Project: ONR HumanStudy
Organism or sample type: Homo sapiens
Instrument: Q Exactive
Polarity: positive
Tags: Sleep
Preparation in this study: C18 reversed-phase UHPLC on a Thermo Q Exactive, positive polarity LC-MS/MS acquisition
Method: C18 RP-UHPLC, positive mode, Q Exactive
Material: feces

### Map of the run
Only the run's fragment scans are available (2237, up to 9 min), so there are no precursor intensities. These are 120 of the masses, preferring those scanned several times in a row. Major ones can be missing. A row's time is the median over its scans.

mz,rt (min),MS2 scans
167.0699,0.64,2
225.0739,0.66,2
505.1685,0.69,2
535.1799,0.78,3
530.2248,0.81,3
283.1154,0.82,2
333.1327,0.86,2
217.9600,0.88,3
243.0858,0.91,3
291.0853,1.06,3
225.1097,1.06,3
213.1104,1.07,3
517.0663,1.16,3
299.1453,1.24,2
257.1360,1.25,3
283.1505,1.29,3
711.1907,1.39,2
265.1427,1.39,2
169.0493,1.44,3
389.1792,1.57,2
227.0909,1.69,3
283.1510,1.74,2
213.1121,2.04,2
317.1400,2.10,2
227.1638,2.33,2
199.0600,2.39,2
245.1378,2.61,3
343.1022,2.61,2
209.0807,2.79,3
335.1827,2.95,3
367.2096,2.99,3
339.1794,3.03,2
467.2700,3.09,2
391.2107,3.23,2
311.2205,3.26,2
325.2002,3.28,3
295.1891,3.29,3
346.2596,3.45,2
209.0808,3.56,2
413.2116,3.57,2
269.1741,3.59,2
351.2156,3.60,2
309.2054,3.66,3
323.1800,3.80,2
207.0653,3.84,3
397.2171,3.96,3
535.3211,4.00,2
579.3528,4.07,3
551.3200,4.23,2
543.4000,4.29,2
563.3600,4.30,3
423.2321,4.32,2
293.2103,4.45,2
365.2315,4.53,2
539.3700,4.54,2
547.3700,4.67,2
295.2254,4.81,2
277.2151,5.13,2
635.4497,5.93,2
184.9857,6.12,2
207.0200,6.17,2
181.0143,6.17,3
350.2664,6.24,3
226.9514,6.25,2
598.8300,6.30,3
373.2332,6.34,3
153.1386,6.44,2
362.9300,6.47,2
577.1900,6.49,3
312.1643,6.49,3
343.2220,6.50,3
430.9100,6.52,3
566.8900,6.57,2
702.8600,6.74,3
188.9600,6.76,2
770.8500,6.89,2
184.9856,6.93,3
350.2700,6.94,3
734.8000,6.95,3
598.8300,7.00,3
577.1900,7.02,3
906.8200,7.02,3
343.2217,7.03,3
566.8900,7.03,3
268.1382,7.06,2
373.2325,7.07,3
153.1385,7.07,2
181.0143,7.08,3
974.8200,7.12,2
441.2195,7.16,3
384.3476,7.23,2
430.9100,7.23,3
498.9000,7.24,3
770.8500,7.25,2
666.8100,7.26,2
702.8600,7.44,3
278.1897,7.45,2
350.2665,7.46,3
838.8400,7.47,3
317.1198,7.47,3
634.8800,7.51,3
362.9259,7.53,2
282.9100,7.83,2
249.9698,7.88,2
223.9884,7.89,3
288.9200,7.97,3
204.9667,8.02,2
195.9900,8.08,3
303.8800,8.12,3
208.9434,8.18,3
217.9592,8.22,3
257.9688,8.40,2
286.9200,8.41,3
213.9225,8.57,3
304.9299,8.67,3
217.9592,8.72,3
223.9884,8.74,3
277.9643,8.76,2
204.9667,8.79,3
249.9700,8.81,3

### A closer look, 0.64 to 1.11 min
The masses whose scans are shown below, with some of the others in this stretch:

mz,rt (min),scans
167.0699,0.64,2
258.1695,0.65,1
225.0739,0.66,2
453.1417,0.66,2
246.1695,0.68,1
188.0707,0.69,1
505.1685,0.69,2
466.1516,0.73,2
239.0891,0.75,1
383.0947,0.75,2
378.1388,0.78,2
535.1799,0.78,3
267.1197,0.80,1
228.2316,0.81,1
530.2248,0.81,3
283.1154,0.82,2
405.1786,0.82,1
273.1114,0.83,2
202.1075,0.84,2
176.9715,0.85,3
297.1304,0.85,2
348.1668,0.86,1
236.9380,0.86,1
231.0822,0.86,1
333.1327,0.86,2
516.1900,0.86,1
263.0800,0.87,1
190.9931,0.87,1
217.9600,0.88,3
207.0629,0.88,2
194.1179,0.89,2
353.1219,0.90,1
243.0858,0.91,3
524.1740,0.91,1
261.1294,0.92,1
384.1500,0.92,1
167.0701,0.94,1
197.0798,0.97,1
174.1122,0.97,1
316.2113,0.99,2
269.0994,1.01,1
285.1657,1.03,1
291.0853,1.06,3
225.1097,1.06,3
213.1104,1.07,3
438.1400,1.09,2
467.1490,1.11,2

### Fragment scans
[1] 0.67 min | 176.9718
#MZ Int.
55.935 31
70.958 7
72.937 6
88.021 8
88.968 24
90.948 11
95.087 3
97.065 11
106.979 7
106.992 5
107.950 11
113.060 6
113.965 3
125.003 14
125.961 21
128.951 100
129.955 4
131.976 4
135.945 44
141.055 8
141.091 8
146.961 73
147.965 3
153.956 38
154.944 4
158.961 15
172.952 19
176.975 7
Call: Reads as inorganic or metal-containing ion.

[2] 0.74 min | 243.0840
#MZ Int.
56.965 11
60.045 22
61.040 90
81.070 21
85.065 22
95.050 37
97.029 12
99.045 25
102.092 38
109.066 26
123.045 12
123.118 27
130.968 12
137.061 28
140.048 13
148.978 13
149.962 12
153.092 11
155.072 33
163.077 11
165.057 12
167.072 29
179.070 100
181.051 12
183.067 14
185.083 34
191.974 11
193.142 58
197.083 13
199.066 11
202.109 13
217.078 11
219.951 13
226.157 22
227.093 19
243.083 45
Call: Tentative composition C11H15O6+. This scan alone may not settle the call.

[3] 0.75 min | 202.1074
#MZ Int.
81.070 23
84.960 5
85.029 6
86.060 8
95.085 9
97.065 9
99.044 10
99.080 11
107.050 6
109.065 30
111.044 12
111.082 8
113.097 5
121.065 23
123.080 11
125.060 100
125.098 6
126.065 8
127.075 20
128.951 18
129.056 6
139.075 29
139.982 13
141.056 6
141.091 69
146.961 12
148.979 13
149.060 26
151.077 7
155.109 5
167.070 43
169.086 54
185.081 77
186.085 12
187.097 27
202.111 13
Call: Composition C9H16NO4+; not identified further.
Peak formulas, by exact mass:
185.081 C9H13O4+ (loss of NH3)
167.070 C9H11O3+ (loss of H2O + NH3)
149.060 C9H9O2+ (loss of 2 H2O + NH3)
141.091 C8H13O2+ (loss of CH3NO2)
139.075 C8H11O2+ (loss of CH5NO2)
129.056 C6H9O3+ (loss of C3H7NO)
127.075 C7H11O2+ (loss of C2H5NO2)
125.060 C7H9O2+ (loss of C2H7NO2)
121.065 C8H9O+
113.097 C7H13O+ (loss of C2H3NO3)
111.082 C7H11O+ (loss of C2H5NO3)
111.044 C6H7O2+ (loss of C3H9NO2)
109.065 C7H9O+ (loss of C2H7NO3)
107.050 C7H7O+
99.080 C6H11O+ (loss of C3H5NO3)
99.044 C5H7O2+ (loss of C4H9NO2)
97.065 C6H9O+ (loss of C3H7NO3)
95.085 C7H11+ (loss of C2H5NO4)
85.029 C4H5O2+ (loss of C5H11NO2)
81.070 C6H9+ (loss of C3H7NO4)

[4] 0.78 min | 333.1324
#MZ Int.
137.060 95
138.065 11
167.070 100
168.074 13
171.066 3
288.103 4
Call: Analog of Epiafzelechin Trimethyl Ether (COc1ccc(C2Oc3cc(OC)cc(OC)c3CC2O)cc1); mass difference +15.9949, +O. (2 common, 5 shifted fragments) So [M+H]+ of C18H20O6. Most simply an extra oxygen (hydroxylated or oxidized form), position undetermined. The formula is firmer than the structure.
Peak formulas, by exact mass:
171.066 C8H11O4+ (loss of C10H10O2)
167.070 C9H11O3+ (loss of C9H10O3)
137.060 C8H9O2+ (loss of C10H12O4)

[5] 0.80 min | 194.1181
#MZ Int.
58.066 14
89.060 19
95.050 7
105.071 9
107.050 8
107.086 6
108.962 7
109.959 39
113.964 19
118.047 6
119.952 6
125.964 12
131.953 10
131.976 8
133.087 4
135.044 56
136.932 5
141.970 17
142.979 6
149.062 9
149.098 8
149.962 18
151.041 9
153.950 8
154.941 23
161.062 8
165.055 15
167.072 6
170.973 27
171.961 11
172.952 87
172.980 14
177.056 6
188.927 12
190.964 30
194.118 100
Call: Tentative composition C11H16NO2+. Some main peaks are unassigned, so the spectrum may be mixed.

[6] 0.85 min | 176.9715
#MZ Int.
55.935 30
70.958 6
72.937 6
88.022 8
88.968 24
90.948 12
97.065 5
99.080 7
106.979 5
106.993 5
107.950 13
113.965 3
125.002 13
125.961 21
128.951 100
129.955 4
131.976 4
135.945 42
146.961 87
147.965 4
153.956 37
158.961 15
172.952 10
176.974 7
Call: Reads as inorganic or metal-containing ion.

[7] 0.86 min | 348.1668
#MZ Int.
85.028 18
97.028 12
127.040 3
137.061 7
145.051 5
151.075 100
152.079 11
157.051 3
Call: Likely COc1cc(CCO)ccc1OC1OC(CO)C(O)C(O)C1O or a close isomer (C15H22O8, [M+NH4]+). Class: Organooxygen compounds. This scan alone may not settle the call.
Ranked candidates for C15H22O8 [M+NH4]+:
COc1cc(CCO)ccc1OC1OC(CO)C(O)C(O)C1O 10%
COc1cc(CCOC2OC(CO)C(O)C(O)C2O)ccc1O 6%
not listed 84%
Peak formulas, by exact mass:
151.075 C9H11O2+ (loss of C6H15NO6)
145.051 C6H9O4+
97.028 C5H5O2+
85.028 C4H5O2+

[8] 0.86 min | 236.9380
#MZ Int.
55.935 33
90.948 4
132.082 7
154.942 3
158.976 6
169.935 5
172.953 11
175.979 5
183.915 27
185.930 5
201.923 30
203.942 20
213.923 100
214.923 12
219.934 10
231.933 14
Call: Reads as inorganic or metal-containing ion.

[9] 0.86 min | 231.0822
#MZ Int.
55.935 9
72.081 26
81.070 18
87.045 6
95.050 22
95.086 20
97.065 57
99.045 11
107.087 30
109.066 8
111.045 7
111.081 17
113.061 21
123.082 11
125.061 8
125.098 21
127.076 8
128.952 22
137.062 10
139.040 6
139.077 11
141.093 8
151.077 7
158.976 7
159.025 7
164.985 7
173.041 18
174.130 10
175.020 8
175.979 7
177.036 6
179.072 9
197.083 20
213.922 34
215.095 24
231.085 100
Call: Precursor loses C4H8 to 175.020. Small ions: 125.061 C7H9O2+, 113.061 C6H9O2+, 111.045 C6H7O2+, 109.066 C7H9O+, 107.087 C8H11+, 95.086 C7H11+, 87.045 C4H7O2+, 81.070 C6H9+, 72.081 C4H10N+.

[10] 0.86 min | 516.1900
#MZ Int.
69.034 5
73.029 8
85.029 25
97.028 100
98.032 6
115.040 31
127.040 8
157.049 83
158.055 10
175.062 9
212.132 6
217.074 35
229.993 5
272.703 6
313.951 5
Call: Composition C19H34NO15+; not identified further.
Peak formulas, by exact mass:
229.993 C7H4NO8+
157.049 C7H9O4+
127.040 C6H7O3+
115.040 C5H7O3+
97.028 C5H5O2+
85.029 C4H5O2+
73.029 C3H5O2+
69.034 C4H5O+

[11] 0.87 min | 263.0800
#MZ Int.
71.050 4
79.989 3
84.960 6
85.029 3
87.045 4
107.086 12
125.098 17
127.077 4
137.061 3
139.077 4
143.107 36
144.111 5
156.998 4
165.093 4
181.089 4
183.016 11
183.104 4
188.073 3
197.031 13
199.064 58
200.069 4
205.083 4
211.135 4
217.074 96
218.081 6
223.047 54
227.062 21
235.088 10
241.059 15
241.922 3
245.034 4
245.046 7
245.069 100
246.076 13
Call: Precursor loses H2O to 245.069, CH2O2 to 217.074, CH2O2 + H2O to 199.064. Ranked ion formulas (unconfirmed): C9H21KO4P+ 0.68; C8H15N4O4S+ 0.24. If right, neutral C9H21O4P, [M+K]+. If C9H21KO4P+: assigned product ions: 245.069 C9H19KO3P+, 235.088 C8H21KO3P+, 223.047 C6H17KO4P+, 107.086 C8H11+.

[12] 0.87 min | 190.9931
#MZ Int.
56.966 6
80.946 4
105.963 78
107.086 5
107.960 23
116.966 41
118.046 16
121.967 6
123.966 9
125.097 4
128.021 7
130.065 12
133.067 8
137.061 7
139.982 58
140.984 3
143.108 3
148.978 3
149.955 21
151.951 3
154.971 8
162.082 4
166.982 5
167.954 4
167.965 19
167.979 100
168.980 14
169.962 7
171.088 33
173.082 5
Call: Reads as inorganic or metal-containing ion.

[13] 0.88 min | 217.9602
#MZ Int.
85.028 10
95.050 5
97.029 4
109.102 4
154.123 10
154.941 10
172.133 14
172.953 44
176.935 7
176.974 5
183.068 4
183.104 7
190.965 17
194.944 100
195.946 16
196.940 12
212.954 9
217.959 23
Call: Reads as inorganic or metal-containing ion.

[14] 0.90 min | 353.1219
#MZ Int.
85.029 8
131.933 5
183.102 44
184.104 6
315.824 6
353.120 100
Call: Comes out with scan 7, and together they fit one molecule, C15H22O8, as [M+NH4]+ there and [M+Na]+ here. [M+Na]+ of C15H22O8; a weak lead is COc1cc(CCO)ccc1OC1OC(CO)C(O)C(O)C1O or something close to it. Class: Organooxygen compounds. This ion alone may not settle the call.
Peak formulas, by exact mass:
353.120 C15H22NaO8+ precursor
183.102 C10H15O3+ (loss of C5H7NaO5)
85.029 C4H5O2+

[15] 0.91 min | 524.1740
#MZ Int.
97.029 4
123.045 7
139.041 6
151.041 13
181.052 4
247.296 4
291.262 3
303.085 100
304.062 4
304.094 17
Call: Likely formula C24H26O12 ([M+NH4]+, ion C24H30NO12+). This scan alone may not settle the call.
Peak formulas, by exact mass:
303.085 C16H15O6+
123.045 C7H7O2+

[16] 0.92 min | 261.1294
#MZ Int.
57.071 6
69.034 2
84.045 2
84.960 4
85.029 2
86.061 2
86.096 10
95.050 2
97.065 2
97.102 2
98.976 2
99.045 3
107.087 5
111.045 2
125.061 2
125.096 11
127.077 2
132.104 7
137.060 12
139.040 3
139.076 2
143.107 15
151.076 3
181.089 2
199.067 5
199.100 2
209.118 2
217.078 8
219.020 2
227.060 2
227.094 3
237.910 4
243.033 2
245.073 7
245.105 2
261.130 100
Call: Small ions: 127.077 C7H11O2+, 125.061 C7H9O2+, 111.045 C6H7O2+, 107.087 C8H11+, 97.102 C7H13+, 86.061 C4H8NO+, 85.029 C4H5O2+, 84.045 C4H6NO+, 57.071 C4H9+.

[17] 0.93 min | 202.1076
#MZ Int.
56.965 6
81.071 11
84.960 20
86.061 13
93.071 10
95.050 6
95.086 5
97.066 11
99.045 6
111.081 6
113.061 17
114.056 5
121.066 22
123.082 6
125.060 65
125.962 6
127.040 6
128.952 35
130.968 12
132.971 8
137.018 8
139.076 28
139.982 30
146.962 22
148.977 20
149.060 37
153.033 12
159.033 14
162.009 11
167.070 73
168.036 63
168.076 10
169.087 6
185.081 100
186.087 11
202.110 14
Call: Likely formula C9H12O4 ([M+NH4]+, ion C9H16NO4+).
Peak formulas, by exact mass:
185.081 C9H13O4+ (loss of NH3)
167.070 C9H11O3+ (loss of H2O + NH3)
149.060 C9H9O2+ (loss of 2 H2O + NH3)
139.076 C8H11O2+ (loss of CH5NO2)
127.040 C6H7O3+ (loss of C3H9NO)
125.060 C7H9O2+ (loss of C2H7NO2)
121.066 C8H9O+
113.061 C6H9O2+ (loss of C3H7NO2)
111.081 C7H11O+ (loss of C2H5NO3)
99.045 C5H7O2+ (loss of C4H9NO2)
97.066 C6H9O+ (loss of C3H7NO3)
95.086 C7H11+ (loss of C2H5NO4)
95.050 C6H7O+ (loss of C3H9NO3)
93.071 C7H9+ (loss of C2H7NO4)
81.071 C6H9+ (loss of C3H7NO4)

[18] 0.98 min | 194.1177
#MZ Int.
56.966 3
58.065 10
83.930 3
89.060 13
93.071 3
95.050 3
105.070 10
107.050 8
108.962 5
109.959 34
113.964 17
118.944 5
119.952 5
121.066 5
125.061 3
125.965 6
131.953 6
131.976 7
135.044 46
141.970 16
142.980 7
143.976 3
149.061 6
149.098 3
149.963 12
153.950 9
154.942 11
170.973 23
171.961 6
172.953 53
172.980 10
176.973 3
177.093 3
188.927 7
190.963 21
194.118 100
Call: Tentative composition C11H16NO2+. Some main peaks are unassigned, so the spectrum may be mixed.

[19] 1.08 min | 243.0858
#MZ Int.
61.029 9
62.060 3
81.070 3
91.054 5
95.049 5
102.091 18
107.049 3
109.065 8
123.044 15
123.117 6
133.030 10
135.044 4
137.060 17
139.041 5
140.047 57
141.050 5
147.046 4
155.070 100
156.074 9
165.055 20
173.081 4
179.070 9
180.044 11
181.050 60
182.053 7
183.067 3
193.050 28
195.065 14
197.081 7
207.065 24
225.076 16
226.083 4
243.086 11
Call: Likely formula C11H14O6 ([M+H]+, ion C11H15O6+). Class: Organooxygen compounds.
Ranked candidates for C11H14O6 [M+H]+:
2,3-dihydroxy-1-(4-hydroxy-3,5-dimethoxyphenyl)propan-1-one, COc1cc(C(=O)C(O)CO)cc(OC)c1O 48%
methyl 2-hydroxy-2-(4-hydroxy-3,5-dimethoxyphenyl)acetate, COC(=O)C(O)c1cc(OC)c(O)c(OC)c1 4%
not listed 48%
Peak formulas, by exact mass:
243.086 C11H15O6+ precursor
225.076 C11H13O5+ (loss of H2O)
207.065 C11H11O4+ (loss of 2 H2O)
197.081 C10H13O4+ (loss of CH2O2)
195.065 C10H11O4+ (loss of CH4O2)
193.050 C10H9O4+
181.050 C9H9O4+ (loss of C2H6O2)
179.070 C10H11O3+ (loss of CH2O2 + H2O)
173.081 C8H13O4+ (loss of C3H2O2)
165.055 C9H9O3+ (loss of C2H6O3)
155.070 C8H11O3+ (loss of C3H4O3)
137.060 C8H9O2+ (loss of C3H6O4)
123.044 C7H7O2+ (loss of C4H8O4)
109.065 C7H9O+ (loss of C4H6O5)
95.049 C6H7O+ (loss of C5H8O5)
91.054 C7H7+ (loss of C4H8O6)
61.029 C2H5O2+ (loss of C9H10O4)

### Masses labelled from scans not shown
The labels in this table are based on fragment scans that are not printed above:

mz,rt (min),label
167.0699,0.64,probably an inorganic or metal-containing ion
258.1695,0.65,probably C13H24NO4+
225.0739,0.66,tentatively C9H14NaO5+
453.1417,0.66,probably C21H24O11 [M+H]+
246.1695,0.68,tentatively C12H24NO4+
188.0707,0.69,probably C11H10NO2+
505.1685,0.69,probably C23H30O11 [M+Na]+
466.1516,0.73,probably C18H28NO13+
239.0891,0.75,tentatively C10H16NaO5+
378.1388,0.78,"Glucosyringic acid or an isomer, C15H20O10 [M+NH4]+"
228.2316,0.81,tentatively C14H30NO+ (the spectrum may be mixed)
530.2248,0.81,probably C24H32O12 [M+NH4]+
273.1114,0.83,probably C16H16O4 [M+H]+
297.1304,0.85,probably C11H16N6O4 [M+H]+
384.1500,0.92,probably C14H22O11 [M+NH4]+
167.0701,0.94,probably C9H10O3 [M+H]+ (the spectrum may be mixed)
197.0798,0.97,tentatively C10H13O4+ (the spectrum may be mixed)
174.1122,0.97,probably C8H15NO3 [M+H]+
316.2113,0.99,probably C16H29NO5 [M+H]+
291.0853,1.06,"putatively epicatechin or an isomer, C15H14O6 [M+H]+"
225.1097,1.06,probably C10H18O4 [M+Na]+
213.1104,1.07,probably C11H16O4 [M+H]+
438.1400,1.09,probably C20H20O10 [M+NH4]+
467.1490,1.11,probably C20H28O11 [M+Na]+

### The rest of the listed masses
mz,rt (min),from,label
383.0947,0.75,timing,probably [M+Na]+ of the molecule that gives 378.1388 (Glucosyringic acid or an isomer)
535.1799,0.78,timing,probably [M+Na]+ of the molecule that gives 530.2248 (C24H32O12)
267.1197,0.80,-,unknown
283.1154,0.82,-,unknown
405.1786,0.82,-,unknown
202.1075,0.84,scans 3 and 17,probably C9H12O4 [M+NH4]+
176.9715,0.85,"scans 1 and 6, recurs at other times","probably an inorganic or metal-containing ion (perhaps background, or a peak's tail)"
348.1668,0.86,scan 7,"likely COc1cc(CCO)ccc1OC1OC(CO)C(O)C(O)C1O or an isomer, C15H22O8 [M+NH4]+"
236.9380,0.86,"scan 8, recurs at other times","probably an inorganic or metal-containing ion (perhaps background, or a peak's tail)"
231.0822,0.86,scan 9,unknown
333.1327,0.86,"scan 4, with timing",probably [2M+H]+ of the molecule that gives 167.0701 (C9H10O3)
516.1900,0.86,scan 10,C19H34NO15+
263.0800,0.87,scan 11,unknown
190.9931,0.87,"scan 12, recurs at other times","probably an inorganic or metal-containing ion (perhaps background, or a peak's tail)"
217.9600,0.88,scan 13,probably an inorganic or metal-containing ion
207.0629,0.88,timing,probably [M+Na]+ of the molecule that gives 202.1075 (C9H12O4)
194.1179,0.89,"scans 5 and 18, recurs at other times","tentatively C11H16NO2+ (the spectrum may be mixed) (perhaps background, or a peak's tail)"
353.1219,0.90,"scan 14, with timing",probably [M+Na]+ of the molecule that gives 348.1668 (likely COc1cc(CCO)ccc1OC1OC(CO)C(O)C(O)C1O or an isomer)
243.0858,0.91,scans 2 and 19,probably C11H14O6 [M+H]+
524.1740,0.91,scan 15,probably C24H26O12 [M+NH4]+
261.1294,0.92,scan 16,unknown
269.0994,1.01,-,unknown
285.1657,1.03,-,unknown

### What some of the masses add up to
- At 0.78 min, 2 masses probably come from one molecule, Glucosyringic acid or an isomer (C15H20O10): 378.1388 [M+NH4]+ and 383.0947 [M+Na]+.
- At 0.81 min, 2 masses probably come from one molecule, C24H32O12: 530.2248 [M+NH4]+ and 535.1799 [M+Na]+.
- At 0.84 min, 2 masses probably come from one molecule, C9H12O4: 202.1075 [M+NH4]+ and 207.0629 [M+Na]+.
- At 0.86 min, 2 masses probably come from one molecule, likely COc1cc(CCO)ccc1OC1OC(CO)C(O)C(O)C1O or an isomer (C15H22O8): 348.1668 [M+NH4]+ and 353.1219 [M+Na]+.
- At 0.94 min, 2 masses probably come from one molecule, C9H10O3: 167.0701 [M+H]+ and 333.1327 [2M+H]+.